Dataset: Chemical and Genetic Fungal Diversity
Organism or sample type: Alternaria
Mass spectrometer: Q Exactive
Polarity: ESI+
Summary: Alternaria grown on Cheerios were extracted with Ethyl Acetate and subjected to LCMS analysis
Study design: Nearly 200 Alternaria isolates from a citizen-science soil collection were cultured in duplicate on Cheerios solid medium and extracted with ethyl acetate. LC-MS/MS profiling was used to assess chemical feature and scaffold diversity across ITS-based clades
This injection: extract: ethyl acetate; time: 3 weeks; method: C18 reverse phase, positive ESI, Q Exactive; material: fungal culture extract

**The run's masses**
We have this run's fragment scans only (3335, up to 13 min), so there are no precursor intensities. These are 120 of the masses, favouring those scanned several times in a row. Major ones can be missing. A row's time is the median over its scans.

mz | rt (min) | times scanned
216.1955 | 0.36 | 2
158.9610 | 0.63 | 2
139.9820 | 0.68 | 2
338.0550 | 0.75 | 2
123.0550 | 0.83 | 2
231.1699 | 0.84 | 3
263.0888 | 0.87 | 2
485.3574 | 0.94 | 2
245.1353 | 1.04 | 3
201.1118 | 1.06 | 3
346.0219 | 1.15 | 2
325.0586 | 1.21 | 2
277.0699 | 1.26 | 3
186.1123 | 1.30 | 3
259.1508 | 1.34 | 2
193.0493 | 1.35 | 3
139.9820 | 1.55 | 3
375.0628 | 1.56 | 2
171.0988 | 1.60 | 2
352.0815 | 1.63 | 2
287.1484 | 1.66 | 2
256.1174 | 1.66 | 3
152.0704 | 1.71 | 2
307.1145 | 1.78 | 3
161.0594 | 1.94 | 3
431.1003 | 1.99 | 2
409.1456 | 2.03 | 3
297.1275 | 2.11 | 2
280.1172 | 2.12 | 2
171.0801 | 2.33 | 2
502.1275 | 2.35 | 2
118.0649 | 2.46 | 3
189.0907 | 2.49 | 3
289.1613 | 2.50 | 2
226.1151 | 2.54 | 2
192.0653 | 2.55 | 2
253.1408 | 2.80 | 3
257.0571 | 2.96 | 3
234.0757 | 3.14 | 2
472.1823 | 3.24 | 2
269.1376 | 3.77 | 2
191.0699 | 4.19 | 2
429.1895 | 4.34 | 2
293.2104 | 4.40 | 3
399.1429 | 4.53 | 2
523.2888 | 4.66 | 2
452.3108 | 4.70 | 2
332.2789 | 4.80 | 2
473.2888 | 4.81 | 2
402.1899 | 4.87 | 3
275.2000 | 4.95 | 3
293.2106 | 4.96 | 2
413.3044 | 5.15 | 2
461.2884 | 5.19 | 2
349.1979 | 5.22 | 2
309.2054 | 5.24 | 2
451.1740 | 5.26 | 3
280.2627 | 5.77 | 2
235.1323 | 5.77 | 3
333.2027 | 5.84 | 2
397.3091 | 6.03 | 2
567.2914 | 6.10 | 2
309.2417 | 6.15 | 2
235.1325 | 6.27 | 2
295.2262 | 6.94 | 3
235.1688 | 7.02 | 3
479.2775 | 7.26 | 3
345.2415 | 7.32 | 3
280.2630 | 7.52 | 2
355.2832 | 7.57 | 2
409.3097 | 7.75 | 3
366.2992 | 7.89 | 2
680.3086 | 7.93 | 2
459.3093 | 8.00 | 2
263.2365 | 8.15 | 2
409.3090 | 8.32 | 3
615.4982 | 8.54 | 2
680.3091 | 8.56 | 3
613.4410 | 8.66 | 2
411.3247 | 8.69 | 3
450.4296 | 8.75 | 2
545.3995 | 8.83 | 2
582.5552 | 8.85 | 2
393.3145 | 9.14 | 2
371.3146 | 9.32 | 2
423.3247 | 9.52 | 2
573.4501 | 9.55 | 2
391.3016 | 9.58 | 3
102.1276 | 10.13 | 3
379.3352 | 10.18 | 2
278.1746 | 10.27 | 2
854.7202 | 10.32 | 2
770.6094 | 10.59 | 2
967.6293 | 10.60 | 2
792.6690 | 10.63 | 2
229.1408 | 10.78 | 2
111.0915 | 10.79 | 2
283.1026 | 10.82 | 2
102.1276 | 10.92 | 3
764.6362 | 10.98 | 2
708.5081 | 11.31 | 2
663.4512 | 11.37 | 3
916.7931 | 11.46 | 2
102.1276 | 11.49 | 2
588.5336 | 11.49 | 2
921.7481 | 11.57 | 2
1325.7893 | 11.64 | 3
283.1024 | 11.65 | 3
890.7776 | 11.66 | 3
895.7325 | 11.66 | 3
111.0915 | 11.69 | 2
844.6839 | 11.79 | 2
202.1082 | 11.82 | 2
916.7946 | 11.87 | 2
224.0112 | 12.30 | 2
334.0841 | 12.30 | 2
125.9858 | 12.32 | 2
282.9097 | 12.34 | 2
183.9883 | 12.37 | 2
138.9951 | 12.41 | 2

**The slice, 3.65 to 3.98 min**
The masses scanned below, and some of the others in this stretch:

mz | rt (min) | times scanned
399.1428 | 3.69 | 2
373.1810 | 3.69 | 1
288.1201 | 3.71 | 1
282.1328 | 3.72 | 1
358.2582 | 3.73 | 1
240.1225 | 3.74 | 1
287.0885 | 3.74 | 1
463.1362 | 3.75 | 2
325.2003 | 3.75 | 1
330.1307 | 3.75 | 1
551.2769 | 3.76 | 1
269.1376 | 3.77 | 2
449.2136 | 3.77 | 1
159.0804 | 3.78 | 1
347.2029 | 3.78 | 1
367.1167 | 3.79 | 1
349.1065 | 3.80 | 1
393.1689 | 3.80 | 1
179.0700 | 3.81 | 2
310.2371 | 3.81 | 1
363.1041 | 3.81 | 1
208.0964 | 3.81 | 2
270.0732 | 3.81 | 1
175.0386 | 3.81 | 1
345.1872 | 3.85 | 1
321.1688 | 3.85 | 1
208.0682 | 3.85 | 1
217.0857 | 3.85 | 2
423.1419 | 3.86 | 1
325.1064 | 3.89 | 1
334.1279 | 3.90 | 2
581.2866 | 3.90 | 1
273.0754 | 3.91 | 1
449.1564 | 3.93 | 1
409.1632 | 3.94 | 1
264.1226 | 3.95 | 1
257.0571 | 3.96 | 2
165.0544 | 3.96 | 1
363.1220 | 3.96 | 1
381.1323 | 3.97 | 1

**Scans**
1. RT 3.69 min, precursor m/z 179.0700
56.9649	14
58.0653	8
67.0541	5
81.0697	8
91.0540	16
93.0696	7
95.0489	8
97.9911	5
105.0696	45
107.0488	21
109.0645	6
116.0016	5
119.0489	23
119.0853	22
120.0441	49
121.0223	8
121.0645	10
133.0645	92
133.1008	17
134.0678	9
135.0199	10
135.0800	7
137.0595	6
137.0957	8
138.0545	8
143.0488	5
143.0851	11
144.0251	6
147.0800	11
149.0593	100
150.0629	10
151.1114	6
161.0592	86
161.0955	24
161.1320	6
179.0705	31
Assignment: C10H11O3+; most likely C10H10O3 as [M+H]+. No structure assigned.
Peak formulas, by exact mass:
- 67.0541 = C5H7+
- 81.0697 = C6H9+ (C4H2O3 lost)
- 91.0540 = C7H7+ (C3H4O3 lost)
- 93.0696 = C7H9+ (C3H2O3 lost)
- 95.0489 = C6H7O+ (C4H4O2 lost)
- 105.0696 = C8H9+ (C2H2O3 lost)
- 107.0488 = C7H7O+ (C3H4O2 lost)
- 109.0645 = C7H9O+ (C3H2O2 lost)
- 119.0489 = C8H7O+ (C2H4O2 lost)
- 121.0645 = C8H9O+ (C2H2O2 lost)
- 133.0645 = C9H9O+ (CH2O2 lost)
- 135.0800 = C9H11O+ (CO2 lost)
- 137.0595 = C8H9O2+ (C2H2O lost)
- 143.0488 = C10H7O+ (2 H2O lost)
- 149.0593 = C9H9O2+ (CH2O lost)
- 161.0592 = C10H9O2+ (H2O lost)
- 179.0705 = C10H11O3+ (precursor)

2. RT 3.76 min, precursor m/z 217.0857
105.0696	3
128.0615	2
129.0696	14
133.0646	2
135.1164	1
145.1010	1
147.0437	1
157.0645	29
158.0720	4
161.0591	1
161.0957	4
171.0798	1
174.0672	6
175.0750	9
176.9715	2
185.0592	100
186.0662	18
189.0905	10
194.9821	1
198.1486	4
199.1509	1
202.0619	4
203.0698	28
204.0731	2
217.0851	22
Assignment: The ion is C13H13O3+.
Peak formulas, by exact mass:
- 129.0696 = C10H9+ (C3H4O3 lost)
- 157.0645 = C11H9O+ (C2H4O2 lost)
- 175.0750 = C11H11O2+ (C2H2O lost)
- 185.0592 = C12H9O2+ (CH4O lost)
- 189.0905 = C12H13O2+ (CO lost)
- 203.0698 = C12H11O3+ (CH2 lost)
- 217.0851 = C13H13O3+ (precursor)

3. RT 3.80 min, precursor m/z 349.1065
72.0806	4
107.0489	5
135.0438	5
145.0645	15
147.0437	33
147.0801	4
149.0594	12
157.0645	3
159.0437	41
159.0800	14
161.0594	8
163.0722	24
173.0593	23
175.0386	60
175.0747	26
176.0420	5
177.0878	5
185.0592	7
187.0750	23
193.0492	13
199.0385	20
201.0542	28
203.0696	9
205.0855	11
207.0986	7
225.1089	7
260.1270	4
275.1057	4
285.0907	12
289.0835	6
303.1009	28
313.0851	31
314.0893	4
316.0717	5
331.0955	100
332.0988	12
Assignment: The ion is C21H17O5+.
Peak formulas, by exact mass:
- 107.0489 = C7H7O+
- 135.0438 = C8H7O2+
- 145.0645 = C10H9O+
- 147.0437 = C9H7O2+
- 149.0594 = C9H9O2+
- 159.0437 = C10H7O2+
- 159.0800 = C11H11O+
- 161.0594 = C10H9O2+
- 173.0593 = C11H9O2+
- 175.0386 = C10H7O3+
- 175.0747 = C11H11O2+
- 185.0592 = C12H9O2+
- 187.0750 = C12H11O2+
- 193.0492 = C10H9O4+
- 199.0385 = C12H7O3+
- 201.0542 = C12H9O3+
- 203.0696 = C12H11O3+
- 285.0907 = C20H13O2+ (CH2O2 + H2O lost)
- 303.1009 = C20H15O3+ (CH2O2 lost)
- 313.0851 = C21H13O3+ (2 H2O lost)
- 331.0955 = C21H15O4+ (H2O lost)

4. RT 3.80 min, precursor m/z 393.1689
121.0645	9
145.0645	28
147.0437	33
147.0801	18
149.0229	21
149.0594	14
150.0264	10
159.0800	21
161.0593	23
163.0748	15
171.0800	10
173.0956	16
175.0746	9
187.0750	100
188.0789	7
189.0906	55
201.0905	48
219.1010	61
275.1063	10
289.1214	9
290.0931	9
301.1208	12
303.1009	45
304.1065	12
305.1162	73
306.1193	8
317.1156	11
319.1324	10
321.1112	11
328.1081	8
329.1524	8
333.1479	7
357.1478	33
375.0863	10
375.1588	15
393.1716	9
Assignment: Tentative composition C24H25O5+.
Peak formulas, by exact mass:
- 121.0645 = C8H9O+
- 145.0645 = C10H9O+
- 147.0437 = C9H7O2+
- 147.0801 = C10H11O+
- 149.0229 = C8H5O3+
- 149.0594 = C9H9O2+
- 159.0800 = C11H11O+
- 161.0593 = C10H9O2+
- 163.0748 = C10H11O2+
- 171.0800 = C12H11O+
- 173.0956 = C12H13O+
- 175.0746 = C11H11O2+
- 187.0750 = C12H11O2+
- 189.0906 = C12H13O2+
- 201.0905 = C13H13O2+
- 219.1010 = C13H15O3+
- 275.1063 = C19H15O2+
- 289.1214 = C20H17O2+
- 301.1208 = C21H17O2+ (C3H8O3 lost)
- 303.1009 = C20H15O3+ (C4H10O2 lost)
- 305.1162 = C20H17O3+ (C4H8O2 lost)
- 319.1324 = C21H19O3+ (C3H6O2 lost)
- 321.1112 = C20H17O4+ (C4H8O lost)
- 329.1524 = C23H21O2+ (CH2O2 + H2O lost)
- 333.1479 = C22H21O3+ (C2H4O2 lost)
- 357.1478 = C24H21O3+ (2 H2O lost)
- 375.1588 = C24H23O4+ (H2O lost)
- 393.1716 = C24H25O5+ (precursor)

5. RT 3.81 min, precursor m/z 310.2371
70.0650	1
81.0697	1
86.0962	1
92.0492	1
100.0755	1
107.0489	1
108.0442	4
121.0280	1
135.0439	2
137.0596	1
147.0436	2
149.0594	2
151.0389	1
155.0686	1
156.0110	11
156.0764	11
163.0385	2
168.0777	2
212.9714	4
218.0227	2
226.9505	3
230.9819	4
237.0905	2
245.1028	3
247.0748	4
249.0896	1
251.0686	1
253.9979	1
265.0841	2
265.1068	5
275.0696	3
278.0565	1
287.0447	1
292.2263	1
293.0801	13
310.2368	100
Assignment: The ion is C18H32NO3+. This scan alone may not settle the call.

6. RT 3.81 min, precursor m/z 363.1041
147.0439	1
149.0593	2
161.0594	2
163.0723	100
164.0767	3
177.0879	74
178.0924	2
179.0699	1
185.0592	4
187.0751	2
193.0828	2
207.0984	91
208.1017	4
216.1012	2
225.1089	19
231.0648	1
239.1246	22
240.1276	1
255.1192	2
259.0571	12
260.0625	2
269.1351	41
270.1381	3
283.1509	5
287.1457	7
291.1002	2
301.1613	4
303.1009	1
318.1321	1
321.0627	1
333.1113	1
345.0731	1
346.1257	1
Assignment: Tentative composition C16H20NaO8+.
Peak formulas, by exact mass:
- 163.0723 = C8H12NaO2+
- 177.0879 = C9H14NaO2+
- 207.0984 = C10H16NaO3+
- 259.0571 = C12H12NaO5+

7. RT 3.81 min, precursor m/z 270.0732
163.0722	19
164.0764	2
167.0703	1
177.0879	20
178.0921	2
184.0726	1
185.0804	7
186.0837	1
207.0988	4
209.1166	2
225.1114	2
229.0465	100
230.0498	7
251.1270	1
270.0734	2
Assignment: Tentative composition C13H13NNaO4+. This ion alone may not settle the call.
Peak formulas, by exact mass:
- 229.0465 = C11H10NaO4+ (C2H3N lost)
- 270.0734 = C13H13NNaO4+ (precursor)

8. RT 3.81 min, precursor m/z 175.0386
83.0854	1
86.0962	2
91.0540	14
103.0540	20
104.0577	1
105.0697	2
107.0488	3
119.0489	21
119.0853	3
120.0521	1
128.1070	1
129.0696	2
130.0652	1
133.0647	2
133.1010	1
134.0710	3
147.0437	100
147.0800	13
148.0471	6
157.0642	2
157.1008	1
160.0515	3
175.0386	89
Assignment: The ion is C10H7O3+.
Peak formulas, by exact mass:
- 91.0540 = C7H7+ (C3O3 lost)
- 103.0540 = C8H7+ (C2O3 lost)
- 119.0489 = C8H7O+ (C2O2 lost)
- 147.0437 = C9H7O2+ (CO lost)
- 175.0386 = C10H7O3+ (precursor)

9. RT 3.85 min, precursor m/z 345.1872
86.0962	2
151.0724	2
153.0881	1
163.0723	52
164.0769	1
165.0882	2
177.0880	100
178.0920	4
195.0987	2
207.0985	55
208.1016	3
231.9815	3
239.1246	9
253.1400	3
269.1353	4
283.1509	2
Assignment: Tentative composition C15H30NaO7+. This ion alone may not settle the call.
Peak formulas, by exact mass:
- 239.1246 = C11H20NaO4+
- 269.1353 = C12H22NaO5+ (C3H8O2 lost)

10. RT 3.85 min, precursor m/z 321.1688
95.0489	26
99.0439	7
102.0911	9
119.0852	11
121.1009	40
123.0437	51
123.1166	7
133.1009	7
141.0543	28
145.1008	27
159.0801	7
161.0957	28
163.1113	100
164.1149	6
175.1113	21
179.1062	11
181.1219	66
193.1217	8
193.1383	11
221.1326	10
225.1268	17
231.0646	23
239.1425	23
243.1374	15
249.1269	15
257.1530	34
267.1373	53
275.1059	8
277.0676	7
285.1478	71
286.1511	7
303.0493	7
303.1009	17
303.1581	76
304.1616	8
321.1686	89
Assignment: C18H25O5+; most likely C18H24O5 as [M+H]+. No structure assigned.
Ranked candidates for C18H24O5 [M+H]+:
- CC12CCC3C(CCC4(O)C(O)C(=O)C=CC34O)C1CCC2=O (0.04)
- Tricycloalternarene L, CC(CCC(=O)O)C1=CCC2(C)OC3=C(CC12)C(=O)CCC3O (0.03)
- Tricycloalternarene a, CC(CCC(=O)O)C1=CCC2(C)OC3=C(CC12)C(=O)C(O)CC3 (0.03)
- not listed (0.90)
Peak formulas, by exact mass:
- 95.0489 = C6H7O+
- 99.0439 = C5H7O2+
- 119.0852 = C9H11+
- 121.1009 = C9H13+
- 123.0437 = C7H7O2+
- 123.1166 = C9H15+
- 133.1009 = C10H13+
- 141.0543 = C7H9O3+
- 145.1008 = C11H13+
- 159.0801 = C11H11O+
- 161.0957 = C11H13O+
- 163.1113 = C11H15O+
- 175.1113 = C12H15O+
- 179.1062 = C11H15O2+
- 181.1219 = C11H17O2+
- 193.1217 = C12H17O2+
- 221.1326 = C17H17+
- 225.1268 = C16H17O+
- 239.1425 = C17H19O+
- 243.1374 = C16H19O2+ (C2H6O3 lost)
- 249.1269 = C18H17O+
- 257.1530 = C17H21O2+ (CH2O2 + H2O lost)
- 267.1373 = C18H19O2+ (3 H2O lost)
- 285.1478 = C18H21O3+ (2 H2O lost)
- 303.1581 = C18H23O4+ (H2O lost)
- 321.1686 = C18H25O5+ (precursor)

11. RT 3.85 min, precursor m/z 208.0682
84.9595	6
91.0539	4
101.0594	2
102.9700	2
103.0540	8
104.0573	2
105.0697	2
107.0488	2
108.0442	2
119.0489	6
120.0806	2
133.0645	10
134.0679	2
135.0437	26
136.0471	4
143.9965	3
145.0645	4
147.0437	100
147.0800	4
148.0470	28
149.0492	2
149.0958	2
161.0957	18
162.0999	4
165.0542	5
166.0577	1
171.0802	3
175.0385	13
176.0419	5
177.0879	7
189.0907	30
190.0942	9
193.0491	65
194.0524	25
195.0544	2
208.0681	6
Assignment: Tentative composition C11H11O4+. What was isolated is the M+1 isotope of that ion.

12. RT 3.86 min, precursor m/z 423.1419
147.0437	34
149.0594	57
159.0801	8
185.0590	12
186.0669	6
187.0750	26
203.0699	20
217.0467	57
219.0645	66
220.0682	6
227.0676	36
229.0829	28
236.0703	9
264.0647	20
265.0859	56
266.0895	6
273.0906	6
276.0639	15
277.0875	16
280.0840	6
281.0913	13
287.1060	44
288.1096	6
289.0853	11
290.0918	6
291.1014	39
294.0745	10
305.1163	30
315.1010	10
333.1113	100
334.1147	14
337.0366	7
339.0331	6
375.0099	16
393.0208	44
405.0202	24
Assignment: Likely metal adduct ion.

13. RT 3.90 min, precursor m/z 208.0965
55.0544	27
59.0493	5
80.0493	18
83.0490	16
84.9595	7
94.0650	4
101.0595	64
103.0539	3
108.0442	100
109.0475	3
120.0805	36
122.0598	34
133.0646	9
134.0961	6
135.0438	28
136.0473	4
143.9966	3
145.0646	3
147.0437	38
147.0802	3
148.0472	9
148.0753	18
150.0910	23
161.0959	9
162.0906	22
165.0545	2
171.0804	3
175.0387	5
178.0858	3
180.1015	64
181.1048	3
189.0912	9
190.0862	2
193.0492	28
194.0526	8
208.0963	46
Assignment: The ion is C11H14NO3+.
Peak formulas, by exact mass:
- 55.0544 = C4H7+
- 59.0493 = C3H7O+
- 80.0493 = C5H6N+
- 83.0490 = C5H7O+
- 94.0650 = C6H8N+
- 101.0595 = C5H9O2+
- 108.0442 = C6H6NO+
- 120.0805 = C8H10N+ (C3H4O3 lost)
- 122.0598 = C7H8NO+ (C4H6O2 lost)
- 133.0646 = C9H9O+ (C2H5NO2 lost)
- 134.0961 = C9H12N+ (C2H2O3 lost)
- 135.0438 = C8H7O2+ (C3H7NO lost)
- 147.0437 = C9H7O2+ (C2H7NO lost)
- 148.0753 = C9H10NO+ (C2H4O2 lost)
- 150.0910 = C9H12NO+ (C2H2O2 lost)
- 162.0906 = C10H12NO+ (CH2O2 lost)
- 180.1015 = C10H14NO2+ (CO lost)
- 208.0963 = C11H14NO3+ (precursor)

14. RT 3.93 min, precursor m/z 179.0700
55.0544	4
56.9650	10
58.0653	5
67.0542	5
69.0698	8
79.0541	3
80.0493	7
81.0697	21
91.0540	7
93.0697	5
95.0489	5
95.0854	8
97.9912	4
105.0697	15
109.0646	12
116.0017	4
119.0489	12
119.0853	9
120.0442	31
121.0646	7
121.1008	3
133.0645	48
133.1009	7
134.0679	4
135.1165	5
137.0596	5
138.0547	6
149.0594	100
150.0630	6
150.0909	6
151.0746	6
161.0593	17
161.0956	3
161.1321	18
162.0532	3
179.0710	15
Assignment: C10H11O3+; most likely C10H10O3 as [M+H]+. No structure assigned.
Peak formulas, by exact mass:
- 55.0544 = C4H7+
- 67.0542 = C5H7+
- 81.0697 = C6H9+ (C4H2O3 lost)
- 91.0540 = C7H7+ (C3H4O3 lost)
- 93.0697 = C7H9+ (C3H2O3 lost)
- 95.0489 = C6H7O+ (C4H4O2 lost)
- 95.0854 = C7H11+ (C3O3 lost)
- 105.0697 = C8H9+ (C2H2O3 lost)
- 109.0646 = C7H9O+ (C3H2O2 lost)
- 119.0489 = C8H7O+ (C2H4O2 lost)
- 121.0646 = C8H9O+ (C2H2O2 lost)
- 133.0645 = C9H9O+ (CH2O2 lost)
- 137.0596 = C8H9O2+ (C2H2O lost)
- 149.0594 = C9H9O2+ (CH2O lost)
- 151.0746 = C9H11O2+ (CO lost)
- 161.0593 = C10H9O2+ (H2O lost)
- 179.0710 = C10H11O3+ (precursor)

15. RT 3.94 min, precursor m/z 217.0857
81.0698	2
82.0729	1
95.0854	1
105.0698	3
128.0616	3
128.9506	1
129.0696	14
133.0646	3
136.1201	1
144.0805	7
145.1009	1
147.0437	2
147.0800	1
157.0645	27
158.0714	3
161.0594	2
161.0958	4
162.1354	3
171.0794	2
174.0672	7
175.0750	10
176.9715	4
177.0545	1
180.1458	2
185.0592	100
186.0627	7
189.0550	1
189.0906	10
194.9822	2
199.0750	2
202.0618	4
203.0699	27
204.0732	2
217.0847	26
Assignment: The ion is C13H13O3+.
Peak formulas, by exact mass:
- 129.0696 = C10H9+ (C3H4O3 lost)
- 157.0645 = C11H9O+ (C2H4O2 lost)
- 161.0958 = C11H13O+ (C2O2 lost)
- 175.0750 = C11H11O2+ (C2H2O lost)
- 185.0592 = C12H9O2+ (CH4O lost)
- 189.0906 = C12H13O2+ (CO lost)
- 203.0699 = C12H11O3+ (CH2 lost)
- 217.0847 = C13H13O3+ (precursor)

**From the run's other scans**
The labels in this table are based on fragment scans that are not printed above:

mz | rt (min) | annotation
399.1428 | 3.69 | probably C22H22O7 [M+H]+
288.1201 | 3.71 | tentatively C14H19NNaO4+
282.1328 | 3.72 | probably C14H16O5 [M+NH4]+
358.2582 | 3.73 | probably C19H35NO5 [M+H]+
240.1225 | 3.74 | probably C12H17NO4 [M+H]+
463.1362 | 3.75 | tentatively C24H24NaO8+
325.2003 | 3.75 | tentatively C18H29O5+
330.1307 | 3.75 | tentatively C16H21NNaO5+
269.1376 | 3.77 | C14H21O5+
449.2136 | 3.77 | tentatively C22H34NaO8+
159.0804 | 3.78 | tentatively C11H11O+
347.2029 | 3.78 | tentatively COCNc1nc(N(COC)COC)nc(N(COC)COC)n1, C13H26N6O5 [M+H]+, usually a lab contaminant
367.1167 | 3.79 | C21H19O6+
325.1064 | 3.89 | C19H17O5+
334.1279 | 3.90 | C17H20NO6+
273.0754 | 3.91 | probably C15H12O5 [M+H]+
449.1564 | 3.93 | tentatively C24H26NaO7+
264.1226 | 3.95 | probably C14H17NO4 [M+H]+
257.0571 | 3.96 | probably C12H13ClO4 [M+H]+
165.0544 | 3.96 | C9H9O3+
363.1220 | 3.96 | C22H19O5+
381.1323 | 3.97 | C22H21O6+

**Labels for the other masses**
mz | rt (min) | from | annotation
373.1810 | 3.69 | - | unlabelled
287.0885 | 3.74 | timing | probably [M+Na]+ of the molecule that gives 282.1328 (C14H16O5)
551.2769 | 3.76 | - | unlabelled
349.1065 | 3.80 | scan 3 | C21H17O5+
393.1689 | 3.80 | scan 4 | tentatively C24H25O5+
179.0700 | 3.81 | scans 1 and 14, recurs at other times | probably C10H10O3 [M+H]+ (perhaps background, or a peak's tail)
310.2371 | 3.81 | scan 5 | probably C18H32NO3+
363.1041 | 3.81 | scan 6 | tentatively C16H20NaO8+
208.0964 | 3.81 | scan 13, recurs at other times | C11H14NO3+ (perhaps background, or a peak's tail)
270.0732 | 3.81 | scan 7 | tentatively C13H13NNaO4+
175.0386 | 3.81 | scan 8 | C10H7O3+
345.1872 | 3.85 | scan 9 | tentatively C15H30NaO7+
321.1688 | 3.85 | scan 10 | probably C18H24O5 [M+H]+
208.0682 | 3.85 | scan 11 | perhaps an isotope peak of C11H11O4+
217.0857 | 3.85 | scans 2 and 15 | C13H13O3+
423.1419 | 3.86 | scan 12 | probably a metal adduct ion
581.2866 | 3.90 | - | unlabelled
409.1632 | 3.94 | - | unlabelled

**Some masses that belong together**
- At 3.72 min, 2 masses probably come from one molecule, C14H16O5: 282.1328 [M+NH4]+ and 287.0885 [M+Na]+.